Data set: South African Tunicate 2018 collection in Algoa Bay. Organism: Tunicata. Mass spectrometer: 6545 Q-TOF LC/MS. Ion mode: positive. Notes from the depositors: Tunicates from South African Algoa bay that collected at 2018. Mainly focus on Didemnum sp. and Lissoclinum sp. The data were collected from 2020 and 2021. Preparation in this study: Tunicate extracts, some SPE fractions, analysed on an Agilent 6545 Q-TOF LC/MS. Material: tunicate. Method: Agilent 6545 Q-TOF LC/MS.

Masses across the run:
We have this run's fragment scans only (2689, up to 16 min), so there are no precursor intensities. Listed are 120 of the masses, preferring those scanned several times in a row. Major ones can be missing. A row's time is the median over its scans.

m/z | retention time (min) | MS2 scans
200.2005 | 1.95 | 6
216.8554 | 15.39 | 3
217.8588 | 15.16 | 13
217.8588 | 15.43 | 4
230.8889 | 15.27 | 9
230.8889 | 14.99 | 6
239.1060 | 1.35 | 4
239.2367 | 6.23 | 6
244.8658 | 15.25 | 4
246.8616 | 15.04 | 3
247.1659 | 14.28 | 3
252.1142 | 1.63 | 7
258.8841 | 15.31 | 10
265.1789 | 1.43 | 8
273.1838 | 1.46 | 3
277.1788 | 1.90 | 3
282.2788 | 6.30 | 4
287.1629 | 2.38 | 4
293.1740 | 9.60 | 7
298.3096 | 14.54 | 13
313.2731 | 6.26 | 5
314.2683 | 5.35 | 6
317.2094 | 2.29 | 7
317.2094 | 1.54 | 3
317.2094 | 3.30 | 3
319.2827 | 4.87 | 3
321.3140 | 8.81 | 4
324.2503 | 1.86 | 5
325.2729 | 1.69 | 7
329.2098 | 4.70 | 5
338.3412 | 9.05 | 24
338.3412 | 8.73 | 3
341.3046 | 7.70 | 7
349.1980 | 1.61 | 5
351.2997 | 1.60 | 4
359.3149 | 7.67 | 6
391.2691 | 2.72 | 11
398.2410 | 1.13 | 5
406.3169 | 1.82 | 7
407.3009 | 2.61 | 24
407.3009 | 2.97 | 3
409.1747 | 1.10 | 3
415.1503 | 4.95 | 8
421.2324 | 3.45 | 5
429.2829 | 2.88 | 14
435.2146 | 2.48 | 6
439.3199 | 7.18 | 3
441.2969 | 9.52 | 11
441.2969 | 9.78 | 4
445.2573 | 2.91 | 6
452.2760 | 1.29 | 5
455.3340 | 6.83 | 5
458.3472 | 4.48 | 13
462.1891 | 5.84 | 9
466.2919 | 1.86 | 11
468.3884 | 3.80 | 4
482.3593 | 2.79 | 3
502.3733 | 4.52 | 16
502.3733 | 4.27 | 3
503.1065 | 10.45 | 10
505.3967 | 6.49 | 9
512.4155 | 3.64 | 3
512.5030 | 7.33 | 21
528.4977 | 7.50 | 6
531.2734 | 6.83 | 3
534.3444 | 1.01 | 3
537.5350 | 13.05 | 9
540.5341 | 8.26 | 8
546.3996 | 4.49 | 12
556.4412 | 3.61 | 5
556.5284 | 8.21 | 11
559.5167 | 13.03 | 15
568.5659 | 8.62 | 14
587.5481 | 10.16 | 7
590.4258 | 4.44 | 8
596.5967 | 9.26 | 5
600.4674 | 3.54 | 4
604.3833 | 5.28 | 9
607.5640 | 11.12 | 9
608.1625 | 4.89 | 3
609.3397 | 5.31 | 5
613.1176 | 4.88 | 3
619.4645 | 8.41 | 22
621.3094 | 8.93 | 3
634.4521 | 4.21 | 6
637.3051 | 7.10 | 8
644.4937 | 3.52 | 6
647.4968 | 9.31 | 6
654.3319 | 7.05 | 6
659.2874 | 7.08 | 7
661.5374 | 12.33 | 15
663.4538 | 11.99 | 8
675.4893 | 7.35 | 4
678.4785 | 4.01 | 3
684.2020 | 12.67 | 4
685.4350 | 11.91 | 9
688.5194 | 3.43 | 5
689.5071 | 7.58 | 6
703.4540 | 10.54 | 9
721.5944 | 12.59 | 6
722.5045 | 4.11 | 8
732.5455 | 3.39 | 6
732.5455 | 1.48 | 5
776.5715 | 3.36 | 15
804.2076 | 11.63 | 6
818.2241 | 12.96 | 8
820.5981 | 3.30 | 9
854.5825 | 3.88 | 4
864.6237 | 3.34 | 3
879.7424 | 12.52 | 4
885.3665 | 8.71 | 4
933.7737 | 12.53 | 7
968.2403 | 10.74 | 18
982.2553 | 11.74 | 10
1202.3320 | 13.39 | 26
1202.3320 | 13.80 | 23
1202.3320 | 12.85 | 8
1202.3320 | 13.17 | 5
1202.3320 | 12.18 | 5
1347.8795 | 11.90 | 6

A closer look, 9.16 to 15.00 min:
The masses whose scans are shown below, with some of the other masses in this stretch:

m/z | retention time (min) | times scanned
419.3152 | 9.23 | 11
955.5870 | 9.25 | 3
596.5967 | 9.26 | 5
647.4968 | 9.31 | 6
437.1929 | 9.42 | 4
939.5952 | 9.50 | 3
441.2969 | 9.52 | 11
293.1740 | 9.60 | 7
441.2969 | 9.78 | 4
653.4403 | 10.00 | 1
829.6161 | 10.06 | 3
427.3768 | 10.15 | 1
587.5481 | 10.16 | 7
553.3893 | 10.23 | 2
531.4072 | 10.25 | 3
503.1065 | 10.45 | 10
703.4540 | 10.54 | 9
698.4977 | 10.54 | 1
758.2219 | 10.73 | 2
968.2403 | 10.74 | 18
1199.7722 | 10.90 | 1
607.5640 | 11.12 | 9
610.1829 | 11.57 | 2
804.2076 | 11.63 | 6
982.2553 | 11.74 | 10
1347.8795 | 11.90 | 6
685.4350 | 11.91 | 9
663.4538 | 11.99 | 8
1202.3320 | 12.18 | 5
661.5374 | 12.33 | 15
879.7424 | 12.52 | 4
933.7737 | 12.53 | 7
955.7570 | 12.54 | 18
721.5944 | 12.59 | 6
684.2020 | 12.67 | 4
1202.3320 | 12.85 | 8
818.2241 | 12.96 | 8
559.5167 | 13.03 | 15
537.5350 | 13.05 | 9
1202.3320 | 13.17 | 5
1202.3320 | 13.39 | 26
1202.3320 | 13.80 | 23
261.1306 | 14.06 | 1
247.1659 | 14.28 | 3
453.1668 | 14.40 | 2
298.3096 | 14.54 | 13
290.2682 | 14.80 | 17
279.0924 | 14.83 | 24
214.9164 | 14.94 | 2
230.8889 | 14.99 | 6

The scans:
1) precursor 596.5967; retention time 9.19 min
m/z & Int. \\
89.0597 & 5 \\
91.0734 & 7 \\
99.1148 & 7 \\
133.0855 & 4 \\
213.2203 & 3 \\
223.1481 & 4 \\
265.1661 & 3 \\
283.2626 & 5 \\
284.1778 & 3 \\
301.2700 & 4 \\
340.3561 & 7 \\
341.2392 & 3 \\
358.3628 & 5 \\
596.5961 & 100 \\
Tentative composition C38H78NO3+. A better scan would help confirm this.

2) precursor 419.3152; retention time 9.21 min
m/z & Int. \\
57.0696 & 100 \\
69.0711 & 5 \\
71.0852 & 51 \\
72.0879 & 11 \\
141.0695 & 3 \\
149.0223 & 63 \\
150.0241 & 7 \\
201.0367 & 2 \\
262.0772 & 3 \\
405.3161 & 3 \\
Ranked ion formulas (unconfirmed): C26H43O4+ 0.77. Top candidate: [M+H]+ of C26H42O4. Under C26H43O4+: fragments: 149.0223 C8H5O3+, 71.0852 C5H11+, 57.0696 C4H9+. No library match.

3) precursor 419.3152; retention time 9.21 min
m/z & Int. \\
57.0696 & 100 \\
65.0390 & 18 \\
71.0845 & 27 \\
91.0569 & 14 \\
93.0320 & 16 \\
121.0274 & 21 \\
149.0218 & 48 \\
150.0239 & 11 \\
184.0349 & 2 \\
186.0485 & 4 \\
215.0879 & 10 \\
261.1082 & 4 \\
C26H43O4+; most likely C26H42O4 as [M+H]+. No structure assigned. (p = 0.82). Likely class: Benzene and substituted derivatives. A better scan would help confirm this.
Chance of each structure for C26H42O4 [M+H]+: Diisononyl phthalate, CC(C)CCCCCCOC(=O)c1ccccc1C(=O)OCCCCCCC(C)C: 0.10; Octyl decyl phthalate, CCCCCCCCCCOC(=O)c1ccccc1C(=O)OCCCCCCCC: 0.07; Dinonyl phthalate, CCCCCCCCCOC(=O)c1ccccc1C(=O)OCCCCCCCCC: 0.05; 2-(16-methylheptadecoxycarbonyl)benzoic acid, CC(C)CCCCCCCCCCCCCCCOC(=O)c1ccccc1C(=O)O: 0.04; not listed: 0.74
Assigned peaks: 57.0696 C4H9+; 65.0390 C5H5+; 71.0845 C5H11+; 121.0274 C7H5O2+; 149.0218 C8H5O3+

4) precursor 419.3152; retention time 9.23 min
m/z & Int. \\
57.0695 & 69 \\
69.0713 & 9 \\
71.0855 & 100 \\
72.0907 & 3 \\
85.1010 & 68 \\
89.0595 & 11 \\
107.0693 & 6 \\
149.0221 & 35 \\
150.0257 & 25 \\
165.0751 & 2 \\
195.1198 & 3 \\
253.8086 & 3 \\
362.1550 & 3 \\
Ranked ion formulas (unconfirmed): C26H43O4+ 0.86. Top candidate: [M+H]+ of C26H42O4. Under C26H43O4+: fragment formulas: 149.0221 C8H5O3+, 107.0693 C4H11O3+, 85.1010 C6H13+, 71.0855 C5H11+, 57.0695 C4H9+. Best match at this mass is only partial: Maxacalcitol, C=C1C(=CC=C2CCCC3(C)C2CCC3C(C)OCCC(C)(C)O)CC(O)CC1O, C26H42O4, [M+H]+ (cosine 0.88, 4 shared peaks).

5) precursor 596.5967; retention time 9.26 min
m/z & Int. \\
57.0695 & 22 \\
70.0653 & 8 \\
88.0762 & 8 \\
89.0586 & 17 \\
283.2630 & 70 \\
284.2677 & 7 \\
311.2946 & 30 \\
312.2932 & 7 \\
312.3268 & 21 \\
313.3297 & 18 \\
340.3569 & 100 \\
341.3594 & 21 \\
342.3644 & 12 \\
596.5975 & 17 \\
Tentative composition C38H78NO3+. (p = 0.59).
Assigned peaks: 57.0695 C4H9+; 70.0653 C4H8N+; 88.0762 C4H10NO+; 283.2630 C18H35O2+; 311.2946 C20H39O2+; 340.3569 C22H46NO+; 596.5975 precursor

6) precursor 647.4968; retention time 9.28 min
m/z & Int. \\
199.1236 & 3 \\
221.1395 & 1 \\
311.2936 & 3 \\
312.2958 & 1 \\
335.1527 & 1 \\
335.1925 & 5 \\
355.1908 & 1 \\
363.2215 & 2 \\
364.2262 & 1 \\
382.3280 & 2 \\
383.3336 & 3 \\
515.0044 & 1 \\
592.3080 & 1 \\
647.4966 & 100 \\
Tentative composition C36H68N2NaO6+. A better scan would help confirm this.

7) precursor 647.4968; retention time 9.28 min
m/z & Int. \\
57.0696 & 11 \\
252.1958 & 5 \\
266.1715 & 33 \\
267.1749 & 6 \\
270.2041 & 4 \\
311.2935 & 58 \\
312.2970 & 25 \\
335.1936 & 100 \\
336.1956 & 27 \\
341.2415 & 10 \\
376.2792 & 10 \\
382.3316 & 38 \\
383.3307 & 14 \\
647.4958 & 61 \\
C36H68N2NaO6+; most likely C36H68N2O6 as [M+Na]+. No structure assigned. (p = 0.77).
Assigned peaks: 57.0696 C4H9+; 252.1958 C15H26NO2+; 266.1715 C13H25NNaO3+; 311.2935 C20H39O2+; 376.2792 C21H39NNaO3+; 382.3316 C23H44NO3+; 647.4958 precursor

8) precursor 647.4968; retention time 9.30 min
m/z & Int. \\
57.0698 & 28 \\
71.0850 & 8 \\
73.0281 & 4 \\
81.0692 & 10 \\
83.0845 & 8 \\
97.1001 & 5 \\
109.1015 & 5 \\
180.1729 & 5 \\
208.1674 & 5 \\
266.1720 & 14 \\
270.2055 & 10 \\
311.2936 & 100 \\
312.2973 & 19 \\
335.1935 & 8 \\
C36H68N2NaO6+; most likely C36H68N2O6 as [M+Na]+. No structure assigned. A better scan would help confirm this. (p = 0.73).
Assigned peaks: 57.0698 C4H9+; 71.0850 C5H11+; 73.0281 C3H5O2+; 81.0692 C6H9+; 83.0845 C6H11+; 97.1001 C7H13+; 109.1015 C8H13+; 208.1674 C11H23NNaO+; 266.1720 C13H25NNaO3+; 270.2055 C15H28NO3+; 311.2936 C20H39O2+

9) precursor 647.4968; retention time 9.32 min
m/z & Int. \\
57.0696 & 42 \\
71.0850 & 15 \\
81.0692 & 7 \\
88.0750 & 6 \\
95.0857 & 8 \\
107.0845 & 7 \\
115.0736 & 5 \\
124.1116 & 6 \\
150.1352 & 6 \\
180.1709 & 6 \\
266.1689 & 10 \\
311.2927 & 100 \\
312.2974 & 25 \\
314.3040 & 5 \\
C36H68N2NaO6+; most likely C36H68N2O6 as [M+Na]+. No structure assigned. A better scan would help confirm this. (p = 0.73).
Assigned peaks: 57.0696 C4H9+; 71.0850 C5H11+; 81.0692 C6H9+; 88.0750 C4H10NO+; 95.0857 C7H11+; 107.0845 C8H11+; 124.1116 C8H14N+; 180.1709 C10H23NNa+; 311.2927 C20H39O2+

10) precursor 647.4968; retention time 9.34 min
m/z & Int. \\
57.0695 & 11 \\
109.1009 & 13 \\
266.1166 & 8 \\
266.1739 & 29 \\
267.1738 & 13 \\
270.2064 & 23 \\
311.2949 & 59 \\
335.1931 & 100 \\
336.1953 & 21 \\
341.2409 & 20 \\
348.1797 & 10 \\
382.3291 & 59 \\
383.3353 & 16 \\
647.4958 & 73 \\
C36H68N2NaO6+; most likely C36H68N2O6 as [M+Na]+. No structure assigned. (p = 0.76).
Assigned peaks: 57.0695 C4H9+; 109.1009 C8H13+; 266.1739 C15H24NO3+; 267.1738 C19H23O+; 270.2064 C15H28NO3+; 311.2949 C20H39O2+; 335.1931 C16H28N2NaO4+; 647.4958 precursor

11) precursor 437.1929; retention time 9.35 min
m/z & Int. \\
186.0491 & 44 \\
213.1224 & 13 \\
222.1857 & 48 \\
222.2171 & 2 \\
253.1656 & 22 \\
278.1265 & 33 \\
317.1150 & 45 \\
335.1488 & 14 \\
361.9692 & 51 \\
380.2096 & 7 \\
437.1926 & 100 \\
Tentative composition C24H30NaO6+. A better scan would help confirm this.

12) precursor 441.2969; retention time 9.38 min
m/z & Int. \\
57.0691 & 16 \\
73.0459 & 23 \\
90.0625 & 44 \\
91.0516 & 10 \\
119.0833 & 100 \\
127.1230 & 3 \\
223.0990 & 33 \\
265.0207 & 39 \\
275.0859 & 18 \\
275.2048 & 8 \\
Tentative composition C26H42NaO4+. A better scan would help confirm this. Some main peaks are unassigned, so the spectrum may be mixed.

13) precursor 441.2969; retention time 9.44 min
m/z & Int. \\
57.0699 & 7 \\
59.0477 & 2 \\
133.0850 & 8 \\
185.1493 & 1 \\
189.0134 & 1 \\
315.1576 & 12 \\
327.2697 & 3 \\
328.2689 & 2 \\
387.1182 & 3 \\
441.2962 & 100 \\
Tentative composition C26H42NaO4+.

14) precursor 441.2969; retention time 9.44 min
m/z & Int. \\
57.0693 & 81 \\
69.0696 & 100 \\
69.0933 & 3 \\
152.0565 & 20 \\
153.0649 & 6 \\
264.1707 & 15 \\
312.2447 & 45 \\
C26H42NaO4+; most likely C26H42O4 as [M+Na]+. No structure assigned. A better scan would help confirm this. (p = 0.71).
Chance of each structure for C26H42O4 [M+Na]+: Diisononyl phthalate, CC(C)CCCCCCOC(=O)c1ccccc1C(=O)OCCCCCCC(C)C: 0.23; bis(2-ethylheptyl) benzene-1,2-dicarboxylate, CCCCCC(CC)COC(=O)c1ccccc1C(=O)OCC(CC)CCCCC: 0.05; bis(2,5-dimethylheptyl) benzene-1,2-dicarboxylate, CCC(C)CCC(C)COC(=O)c1ccccc1C(=O)OCC(C)CCC(C)CC: 0.04; Bis(3,5,5-trimethylhexyl) phthalate, CC(CCOC(=O)c1ccccc1C(=O)OCCC(C)CC(C)(C)C)CC(C)(C)C: 0.04; CCCCC(CC)CCOC(=O)c1ccccc1C(=O)OCC(C)CCC(C)CC: 0.03; not listed: 0.61
Assigned peaks: 57.0693 C4H9+; 69.0696 C5H9+; 264.1707 C16H24O3+•; 312.2447 C22H32O+•

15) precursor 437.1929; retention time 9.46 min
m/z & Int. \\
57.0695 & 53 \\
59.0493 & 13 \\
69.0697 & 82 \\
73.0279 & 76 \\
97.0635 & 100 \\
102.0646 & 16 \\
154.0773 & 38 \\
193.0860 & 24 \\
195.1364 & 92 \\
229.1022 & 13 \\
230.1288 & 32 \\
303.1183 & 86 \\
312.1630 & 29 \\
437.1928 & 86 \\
Tentatively Eplerenone, COC(=O)C1CC2=CC(=O)CCC2(C)C23OC2CC2(C)C(CCC24CCC(=O)O4)C13 (C24H30O6, [M+Na]+). A better scan would help confirm this. (p = 0.52).
Chance of each structure for C24H30O6 [M+Na]+: Eplerenone, COC(=O)C1CC2=CC(=O)CCC2(C)C23OC2CC2(C)C(CCC24CCC(=O)O4)C13: 0.52; not listed: 0.48
Assigned peaks: 57.0695 C4H9+; 59.0493 C3H7O+; 69.0697 C5H9+; 73.0279 C3H5O2+; 97.0635 C6H9O+; 154.0773 C12H10+•; 193.0860 C11H13O3+; 195.1364 C12H19O2+; 230.1288 C15H18O2+•; 303.1183 C15H20NaO5+; 437.1928 precursor

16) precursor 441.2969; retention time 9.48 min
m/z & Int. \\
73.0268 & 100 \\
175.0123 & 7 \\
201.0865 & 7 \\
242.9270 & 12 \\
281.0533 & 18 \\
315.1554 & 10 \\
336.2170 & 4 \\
Tentative composition C26H42NaO4+. A better scan would help confirm this.

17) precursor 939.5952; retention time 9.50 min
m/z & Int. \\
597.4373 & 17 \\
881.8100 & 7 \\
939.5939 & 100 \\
Tentative composition C56H84NaO10+. This ion alone may not settle the call.

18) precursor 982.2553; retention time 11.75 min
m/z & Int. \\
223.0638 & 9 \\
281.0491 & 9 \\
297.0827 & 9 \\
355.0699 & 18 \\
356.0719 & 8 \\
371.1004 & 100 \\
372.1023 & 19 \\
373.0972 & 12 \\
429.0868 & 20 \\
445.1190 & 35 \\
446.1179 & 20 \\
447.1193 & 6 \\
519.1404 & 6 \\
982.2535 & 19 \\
Reads as siloxane background ion. (p = 0.95)

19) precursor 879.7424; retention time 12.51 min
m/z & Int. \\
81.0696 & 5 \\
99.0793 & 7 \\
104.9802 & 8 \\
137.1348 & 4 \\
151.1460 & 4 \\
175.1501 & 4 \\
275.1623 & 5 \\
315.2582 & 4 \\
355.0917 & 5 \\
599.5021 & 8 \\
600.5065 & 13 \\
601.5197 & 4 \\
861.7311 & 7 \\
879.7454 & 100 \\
C57H99O6+; most likely C57H98O6 as [M+H]+. No structure assigned. (p = 0.90). Likely class: Glycerolipids.
Assigned peaks: 81.0696 C6H9+; 99.0793 C6H11O+; 275.1623 C17H23O3+; 599.5021 C39H67O4+; 600.5065 C39H68O4+•; 601.5197 C39H69O4+; 861.7311 C57H97O5+; 879.7454 precursor

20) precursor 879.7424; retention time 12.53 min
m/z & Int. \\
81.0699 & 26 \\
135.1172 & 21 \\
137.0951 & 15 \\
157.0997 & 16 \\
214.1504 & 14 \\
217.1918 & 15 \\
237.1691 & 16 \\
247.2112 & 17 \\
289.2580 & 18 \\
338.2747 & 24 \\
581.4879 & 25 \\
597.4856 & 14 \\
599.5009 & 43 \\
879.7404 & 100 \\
C57H99O6+; most likely C57H98O6 as [M+H]+. No structure assigned. (p = 0.90). Likely class: Glycerolipids.
Assigned peaks: 81.0699 C6H9+; 135.1172 C10H15+; 137.0951 C9H13O+; 157.0997 C12H13+; 237.1691 C11H25O5+; 581.4879 C39H65O3+; 597.4856 C39H65O4+; 599.5009 C39H67O4+; 879.7404 precursor

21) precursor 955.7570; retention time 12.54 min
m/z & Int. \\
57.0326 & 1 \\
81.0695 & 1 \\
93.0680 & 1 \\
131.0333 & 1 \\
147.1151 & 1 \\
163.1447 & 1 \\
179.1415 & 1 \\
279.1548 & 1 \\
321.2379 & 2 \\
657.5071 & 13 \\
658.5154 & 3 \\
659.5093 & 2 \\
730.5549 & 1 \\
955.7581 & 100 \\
C57H104NaO9+; most likely C57H104O9 as [M+Na]+. No structure assigned. (p = 0.91). Likely class: Glycerolipids.
Assigned peaks: 57.0326 C3H5O+; 81.0695 C6H9+; 131.0333 C5H7O4+; 179.1415 C12H19O+; 279.1548 C14H24NaO4+; 321.2379 C18H34NaO3+; 955.7581 precursor

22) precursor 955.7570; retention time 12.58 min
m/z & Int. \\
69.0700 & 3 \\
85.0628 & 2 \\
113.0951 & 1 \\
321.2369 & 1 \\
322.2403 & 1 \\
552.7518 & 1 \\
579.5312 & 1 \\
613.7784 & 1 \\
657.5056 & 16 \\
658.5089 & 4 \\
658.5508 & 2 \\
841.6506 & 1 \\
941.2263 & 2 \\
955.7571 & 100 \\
C57H104NaO9+; most likely C57H104O9 as [M+Na]+. No structure assigned. (p = 0.92). Likely class: Glycerolipids.
Assigned peaks: 69.0700 C5H9+; 841.6506 C50H90NaO8+; 955.7571 precursor

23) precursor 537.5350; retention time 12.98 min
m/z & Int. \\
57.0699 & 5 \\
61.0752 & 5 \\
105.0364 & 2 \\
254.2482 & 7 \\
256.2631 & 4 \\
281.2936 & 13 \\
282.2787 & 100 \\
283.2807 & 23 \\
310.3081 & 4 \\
C34H69N2O2+; most likely C34H68N2O2 as [M+H]+. No structure assigned. (p = 0.98).
Chance of each structure for C34H68N2O2 [M+H]+: N-[2-(hexadecanoylamino)ethyl]hexadecanamide, CCCCCCCCCCCCCCCC(=O)NCCNC(=O)CCCCCCCCCCCCCCC: 0.50; not listed: 0.50
Assigned peaks: 57.0699 C4H9+; 61.0752 C2H9N2+; 254.2482 C16H32NO+; 256.2631 C16H34NO+; 281.2936 C18H37N2+; 282.2787 C18H36NO+

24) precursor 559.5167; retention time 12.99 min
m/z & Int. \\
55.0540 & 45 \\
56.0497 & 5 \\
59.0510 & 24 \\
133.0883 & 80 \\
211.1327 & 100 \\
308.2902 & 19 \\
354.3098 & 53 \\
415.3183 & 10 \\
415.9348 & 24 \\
Elutes with scan 23, and together they fit one molecule, C34H68N2O2, as [M+H]+ there and [M+Na]+ here. That would make the ion C34H68N2NaO2+.
Assigned peaks: 55.0540 C4H7+; 56.0497 C3H6N+; 308.2902 C18H39NNaO+

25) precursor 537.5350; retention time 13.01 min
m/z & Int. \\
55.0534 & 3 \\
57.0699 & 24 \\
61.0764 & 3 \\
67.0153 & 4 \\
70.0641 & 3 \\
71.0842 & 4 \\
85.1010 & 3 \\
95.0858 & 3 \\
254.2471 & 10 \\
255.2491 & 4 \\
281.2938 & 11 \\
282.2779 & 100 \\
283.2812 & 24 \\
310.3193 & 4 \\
C34H69N2O2+; most likely C34H68N2O2 as [M+H]+. No structure assigned. (p = 0.96).
Chance of each structure for C34H68N2O2 [M+H]+: N-[2-(hexadecanoylamino)ethyl]hexadecanamide, CCCCCCCCCCCCCCCC(=O)NCCNC(=O)CCCCCCCCCCCCCCC: 0.50; not listed: 0.50
Assigned peaks: 57.0699 C4H9+; 254.2471 C16H32NO+; 281.2938 C18H37N2+; 282.2779 C18H36NO+

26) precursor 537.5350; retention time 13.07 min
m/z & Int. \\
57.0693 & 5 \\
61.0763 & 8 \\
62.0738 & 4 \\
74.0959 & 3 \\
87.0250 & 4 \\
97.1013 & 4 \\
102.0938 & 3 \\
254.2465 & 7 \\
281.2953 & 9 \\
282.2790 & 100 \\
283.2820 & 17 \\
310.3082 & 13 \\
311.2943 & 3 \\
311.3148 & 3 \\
C34H69N2O2+; most likely C34H68N2O2 as [M+H]+. No structure assigned. (p = 0.96).
Chance of each structure for C34H68N2O2 [M+H]+: N-[2-(hexadecanoylamino)ethyl]hexadecanamide, CCCCCCCCCCCCCCCC(=O)NCCNC(=O)CCCCCCCCCCCCCCC: 0.50; not listed: 0.50
Assigned peaks: 57.0693 C4H9+; 61.0763 C2H9N2+; 254.2465 C16H32NO+; 281.2953 C18H37N2+; 282.2790 C18H36NO+; 310.3082 C20H40NO+

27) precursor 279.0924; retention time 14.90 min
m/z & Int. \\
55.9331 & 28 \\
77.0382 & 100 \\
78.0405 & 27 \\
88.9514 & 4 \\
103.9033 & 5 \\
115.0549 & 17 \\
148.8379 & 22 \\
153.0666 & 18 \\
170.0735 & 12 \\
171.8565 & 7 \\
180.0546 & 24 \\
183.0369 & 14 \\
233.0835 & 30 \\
Ion formula C18H16OP+; adduct and structure open. A better scan would help confirm this.

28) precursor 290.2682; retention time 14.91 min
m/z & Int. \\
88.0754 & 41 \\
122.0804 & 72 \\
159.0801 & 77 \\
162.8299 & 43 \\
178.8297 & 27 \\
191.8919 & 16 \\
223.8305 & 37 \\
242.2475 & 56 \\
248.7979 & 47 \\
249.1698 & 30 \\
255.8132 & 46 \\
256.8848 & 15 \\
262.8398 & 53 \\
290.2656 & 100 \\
Low-mass fragments fit 122.0804 C4H12NO3+, 88.0754 C4H10NO+. Ranked ion formulas (unconfirmed): C16H36NO3+ 0.14. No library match.

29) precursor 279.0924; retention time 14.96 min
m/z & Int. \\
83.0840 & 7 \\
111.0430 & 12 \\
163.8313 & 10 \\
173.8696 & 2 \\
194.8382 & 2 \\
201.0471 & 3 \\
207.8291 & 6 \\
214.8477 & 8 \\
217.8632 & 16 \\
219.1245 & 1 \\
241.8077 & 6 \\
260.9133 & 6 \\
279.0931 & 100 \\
Ion formula C18H16OP+; adduct and structure open. A better scan would help confirm this.

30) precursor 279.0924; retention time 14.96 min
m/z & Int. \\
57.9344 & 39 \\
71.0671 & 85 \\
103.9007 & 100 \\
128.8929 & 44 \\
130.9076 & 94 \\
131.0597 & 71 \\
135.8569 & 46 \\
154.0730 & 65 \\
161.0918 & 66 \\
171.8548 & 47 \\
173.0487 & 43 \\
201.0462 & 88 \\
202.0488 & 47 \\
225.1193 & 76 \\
Tentative composition C18H16OP+. Some main peaks are unassigned, so the spectrum may be mixed.

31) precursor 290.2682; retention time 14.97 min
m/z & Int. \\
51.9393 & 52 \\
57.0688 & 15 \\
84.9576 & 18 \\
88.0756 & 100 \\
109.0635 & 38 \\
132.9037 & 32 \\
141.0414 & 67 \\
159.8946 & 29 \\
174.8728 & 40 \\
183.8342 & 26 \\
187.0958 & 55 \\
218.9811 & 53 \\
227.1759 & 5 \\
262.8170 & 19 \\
Tentative composition C16H36NO3+. A better scan would help confirm this. Some main peaks are unassigned, so the spectrum may be mixed.

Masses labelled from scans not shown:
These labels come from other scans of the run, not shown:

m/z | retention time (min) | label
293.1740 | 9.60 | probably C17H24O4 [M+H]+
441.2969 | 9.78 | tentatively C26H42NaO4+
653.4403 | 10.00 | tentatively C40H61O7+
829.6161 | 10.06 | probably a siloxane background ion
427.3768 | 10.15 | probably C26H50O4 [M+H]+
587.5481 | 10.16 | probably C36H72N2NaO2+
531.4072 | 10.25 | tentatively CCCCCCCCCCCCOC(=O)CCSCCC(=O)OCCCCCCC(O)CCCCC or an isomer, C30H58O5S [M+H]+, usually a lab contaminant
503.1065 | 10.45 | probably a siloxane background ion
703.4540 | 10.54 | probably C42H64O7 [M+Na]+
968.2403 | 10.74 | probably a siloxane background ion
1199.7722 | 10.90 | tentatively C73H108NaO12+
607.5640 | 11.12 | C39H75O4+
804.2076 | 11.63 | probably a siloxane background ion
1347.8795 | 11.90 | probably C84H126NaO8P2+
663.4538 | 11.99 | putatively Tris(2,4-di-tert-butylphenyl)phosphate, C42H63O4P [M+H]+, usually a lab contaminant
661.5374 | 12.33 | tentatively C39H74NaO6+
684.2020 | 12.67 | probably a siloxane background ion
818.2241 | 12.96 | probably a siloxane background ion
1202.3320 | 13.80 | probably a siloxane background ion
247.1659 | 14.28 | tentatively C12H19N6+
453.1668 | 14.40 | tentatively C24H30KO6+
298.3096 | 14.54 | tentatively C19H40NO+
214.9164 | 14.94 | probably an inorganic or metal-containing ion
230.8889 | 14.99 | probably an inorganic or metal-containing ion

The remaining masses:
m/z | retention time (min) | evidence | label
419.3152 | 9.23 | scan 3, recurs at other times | probably C26H42O4 [M+H]+ (perhaps background, or a peak's tail)
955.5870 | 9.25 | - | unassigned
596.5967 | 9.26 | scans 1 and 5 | tentatively C38H78NO3+
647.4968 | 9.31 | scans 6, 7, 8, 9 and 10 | probably C36H68N2O6 [M+Na]+
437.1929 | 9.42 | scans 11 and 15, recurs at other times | tentatively Eplerenone, C24H30O6 [M+Na]+ (perhaps background, or a peak's tail)
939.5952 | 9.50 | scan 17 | tentatively C56H84NaO10+
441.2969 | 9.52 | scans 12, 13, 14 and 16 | probably C26H42O4 [M+Na]+
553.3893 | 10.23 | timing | probably [M+Na]+ of the molecule that gives 531.4072 (tentatively CCCCCCCCCCCCOC(=O)CCSCCC(=O)OCCCCCCC(O)CCCCC or an isomer), usually a lab contaminant
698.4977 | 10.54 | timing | probably [M+NH4]+ of the molecule that gives 703.4540 (C42H64O7)
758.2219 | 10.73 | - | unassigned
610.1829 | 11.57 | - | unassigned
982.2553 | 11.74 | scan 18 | probably a siloxane background ion
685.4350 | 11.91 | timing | probably [M+Na]+ of the molecule that gives 663.4538 (putatively Tris(2,4-di-tert-butylphenyl)phosphate), usually a lab contaminant
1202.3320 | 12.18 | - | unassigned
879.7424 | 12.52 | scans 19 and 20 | probably C57H98O6 [M+H]+
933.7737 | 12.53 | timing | probably [M+H]+ of the molecule that gives 955.7570 (C57H104O9)
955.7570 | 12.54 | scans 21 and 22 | probably C57H104O9 [M+Na]+
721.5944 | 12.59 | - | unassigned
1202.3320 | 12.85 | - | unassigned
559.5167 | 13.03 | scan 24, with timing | probably [M+Na]+ of the molecule that gives 537.5350 (C34H68N2O2)
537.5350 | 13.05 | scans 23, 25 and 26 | probably C34H68N2O2 [M+H]+
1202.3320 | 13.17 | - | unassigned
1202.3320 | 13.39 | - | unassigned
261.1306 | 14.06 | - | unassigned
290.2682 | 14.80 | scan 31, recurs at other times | tentatively C16H36NO3+ (the spectrum may be mixed) (perhaps background, or a peak's tail)
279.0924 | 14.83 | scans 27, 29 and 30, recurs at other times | probably C18H16OP+ (perhaps background, or a peak's tail)

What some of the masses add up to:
- At 10.25 min, 2 masses probably come from one molecule, tentatively CCCCCCCCCCCCOC(=O)CCSCCC(=O)OCCCCCCC(O)CCCCC or an isomer (C30H58O5S), usually a lab contaminant: 531.4072 [M+H]+ and 553.3893 [M+Na]+.
- At 10.54 min, 2 masses probably come from one molecule, C42H64O7: 703.4540 [M+Na]+ and 698.4977 [M+NH4]+.
- At 11.99 min, 2 masses probably come from one molecule, putatively Tris(2,4-di-tert-butylphenyl)phosphate (C42H63O4P), usually a lab contaminant: 663.4538 [M+H]+ and 685.4350 [M+Na]+.
- At 12.54 min, 2 masses probably come from one molecule, C57H104O9: 955.7570 [M+Na]+ and 933.7737 [M+H]+.
- At 13.05 min, 2 masses probably come from one molecule, C34H68N2O2: 537.5350 [M+H]+ and 559.5167 [M+Na]+.